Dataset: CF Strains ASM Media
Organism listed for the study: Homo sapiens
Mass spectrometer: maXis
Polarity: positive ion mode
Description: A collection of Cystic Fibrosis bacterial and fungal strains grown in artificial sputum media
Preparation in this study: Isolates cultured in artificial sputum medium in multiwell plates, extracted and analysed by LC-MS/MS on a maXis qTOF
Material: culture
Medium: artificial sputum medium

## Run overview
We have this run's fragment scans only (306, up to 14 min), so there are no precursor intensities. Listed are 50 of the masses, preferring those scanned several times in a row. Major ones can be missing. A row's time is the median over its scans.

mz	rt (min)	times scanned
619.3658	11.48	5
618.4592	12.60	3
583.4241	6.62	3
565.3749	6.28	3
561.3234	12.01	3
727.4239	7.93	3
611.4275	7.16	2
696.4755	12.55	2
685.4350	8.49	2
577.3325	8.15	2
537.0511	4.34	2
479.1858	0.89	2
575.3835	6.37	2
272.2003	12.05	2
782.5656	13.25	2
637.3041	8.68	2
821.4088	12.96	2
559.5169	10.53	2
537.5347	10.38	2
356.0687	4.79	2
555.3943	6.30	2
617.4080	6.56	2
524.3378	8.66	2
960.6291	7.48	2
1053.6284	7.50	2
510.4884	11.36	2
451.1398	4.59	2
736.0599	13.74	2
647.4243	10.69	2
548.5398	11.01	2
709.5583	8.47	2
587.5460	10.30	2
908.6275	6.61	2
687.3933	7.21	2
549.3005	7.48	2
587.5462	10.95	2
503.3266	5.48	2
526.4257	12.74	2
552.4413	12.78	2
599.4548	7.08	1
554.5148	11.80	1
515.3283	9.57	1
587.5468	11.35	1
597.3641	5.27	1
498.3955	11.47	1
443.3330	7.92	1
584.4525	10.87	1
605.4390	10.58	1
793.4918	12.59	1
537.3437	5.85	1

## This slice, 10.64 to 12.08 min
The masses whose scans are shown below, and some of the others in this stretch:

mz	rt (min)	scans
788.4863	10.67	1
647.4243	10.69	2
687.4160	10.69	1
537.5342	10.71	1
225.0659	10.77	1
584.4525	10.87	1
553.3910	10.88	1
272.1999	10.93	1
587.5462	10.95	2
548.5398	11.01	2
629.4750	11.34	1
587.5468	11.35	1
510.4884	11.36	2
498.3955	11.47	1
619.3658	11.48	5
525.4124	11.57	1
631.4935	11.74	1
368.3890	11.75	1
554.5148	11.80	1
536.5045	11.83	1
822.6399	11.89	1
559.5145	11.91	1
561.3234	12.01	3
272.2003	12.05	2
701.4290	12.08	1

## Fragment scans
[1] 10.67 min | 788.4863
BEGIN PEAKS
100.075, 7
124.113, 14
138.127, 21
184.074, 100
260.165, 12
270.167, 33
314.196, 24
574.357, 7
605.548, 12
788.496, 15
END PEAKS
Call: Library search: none. Formula: undetermined. By mass alone: 124.113 C8H14N+.

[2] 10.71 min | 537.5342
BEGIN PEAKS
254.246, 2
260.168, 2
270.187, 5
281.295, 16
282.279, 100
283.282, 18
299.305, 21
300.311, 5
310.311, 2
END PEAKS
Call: Tentatively N-[2-(hexadecanoylamino)ethyl]hexadecanamide, CCCCCCCCCCCCCCCC(=O)NCCNC(=O)CCCCCCCCCCCCCCC or a related isomer (C34H68N2O2, [M+H]+). Confidence 0.66. Likely class: Fatty Acyls.
Peak assignments: 281.295: C18H37N2+ | 282.279: C18H36NO+ | 299.305: C18H39N2O+

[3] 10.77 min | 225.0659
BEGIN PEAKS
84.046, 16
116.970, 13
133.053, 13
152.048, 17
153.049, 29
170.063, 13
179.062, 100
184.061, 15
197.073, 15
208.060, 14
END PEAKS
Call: Tentatively phenazine-1-carboxylic acid, O=C(O)c1cccc2nc3ccccc3nc12 (C13H8N2O2, [M+H]+).

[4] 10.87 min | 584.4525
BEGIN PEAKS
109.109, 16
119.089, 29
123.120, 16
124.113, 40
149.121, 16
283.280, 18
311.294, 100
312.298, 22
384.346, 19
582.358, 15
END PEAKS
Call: Best ion formula, uncertain: C33H62NO7+. Much of the strong signal is not assigned to this ion.

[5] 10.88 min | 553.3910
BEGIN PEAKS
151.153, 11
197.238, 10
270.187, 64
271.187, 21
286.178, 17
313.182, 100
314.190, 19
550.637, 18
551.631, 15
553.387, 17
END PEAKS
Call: Best ion formula, uncertain: C30H58NaO5S+. A better scan would help confirm this. Confidence 0.69.
Chance of each structure for C30H58O5S [M+Na]+: Didodecyl 3,3'-sulphinylbispropionate, CCCCCCCCCCCCOC(=O)CC[S+]([O-])CCC(=O)OCCCCCCCCCCCC (0.24) | not listed (0.76)
Peak assignments: 271.187: C13H28NaO4+ | 553.387: precursor

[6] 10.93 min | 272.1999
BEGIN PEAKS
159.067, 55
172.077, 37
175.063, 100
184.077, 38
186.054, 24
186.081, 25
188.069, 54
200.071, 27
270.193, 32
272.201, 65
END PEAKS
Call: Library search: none. Formula: undetermined.

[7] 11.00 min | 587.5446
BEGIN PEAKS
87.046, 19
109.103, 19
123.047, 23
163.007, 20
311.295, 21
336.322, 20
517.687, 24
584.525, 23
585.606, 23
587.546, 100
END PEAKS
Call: Best ion formula, uncertain: C36H72N2NaO2+. Another ion of the same compound would help confirm this. Much of the strong signal is not assigned to this ion.

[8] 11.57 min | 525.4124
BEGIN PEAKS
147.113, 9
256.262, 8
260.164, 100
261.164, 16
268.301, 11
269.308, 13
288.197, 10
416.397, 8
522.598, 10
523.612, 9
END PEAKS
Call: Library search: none. Formula: undetermined.

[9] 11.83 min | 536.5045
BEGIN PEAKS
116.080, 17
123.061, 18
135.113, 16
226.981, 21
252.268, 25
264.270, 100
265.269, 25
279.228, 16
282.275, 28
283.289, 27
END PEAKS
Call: Likely formula C34H65NO3 ([M+H]+, ion C34H66NO3+). Much of the strong signal is not assigned to this ion.

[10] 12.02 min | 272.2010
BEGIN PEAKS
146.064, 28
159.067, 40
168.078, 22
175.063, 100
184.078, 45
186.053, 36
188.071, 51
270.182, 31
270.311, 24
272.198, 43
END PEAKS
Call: Best ion formula, uncertain: C18H26NO+. Much of the strong signal is not assigned to this ion.

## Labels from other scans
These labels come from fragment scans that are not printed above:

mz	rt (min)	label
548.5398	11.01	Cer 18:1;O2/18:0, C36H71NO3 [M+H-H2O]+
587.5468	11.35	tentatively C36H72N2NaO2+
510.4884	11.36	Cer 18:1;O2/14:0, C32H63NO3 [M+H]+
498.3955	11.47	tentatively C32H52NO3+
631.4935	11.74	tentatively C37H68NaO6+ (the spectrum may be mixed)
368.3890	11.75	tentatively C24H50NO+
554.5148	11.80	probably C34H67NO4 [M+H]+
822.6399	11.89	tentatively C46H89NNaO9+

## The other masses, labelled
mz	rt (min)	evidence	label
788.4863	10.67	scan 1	no label
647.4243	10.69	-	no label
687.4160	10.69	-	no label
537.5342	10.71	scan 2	tentatively N-[2-(hexadecanoylamino)ethyl]hexadecanamide or an isomer, C34H68N2O2 [M+H]+, usually a lab contaminant
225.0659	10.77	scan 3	tentatively phenazine-1-carboxylic acid, C13H8N2O2 [M+H]+
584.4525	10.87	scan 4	tentatively C33H62NO7+ (the spectrum may be mixed)
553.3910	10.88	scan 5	tentatively C30H58NaO5S+
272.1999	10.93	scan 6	no label
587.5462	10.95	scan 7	tentatively C36H72N2NaO2+ (the spectrum may be mixed)
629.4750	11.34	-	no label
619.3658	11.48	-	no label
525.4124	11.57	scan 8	no label
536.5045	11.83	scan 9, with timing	probably [M+H-H2O]+ of the molecule that gives 554.5148 (C34H67NO4)
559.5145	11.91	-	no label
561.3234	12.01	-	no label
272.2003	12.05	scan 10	tentatively C18H26NO+ (the spectrum may be mixed)
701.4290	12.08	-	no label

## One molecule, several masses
- At 11.80 min, 2 masses probably come from one molecule, C34H67NO4: 554.5148 [M+H]+ and 536.5045 [M+H-H2O]+.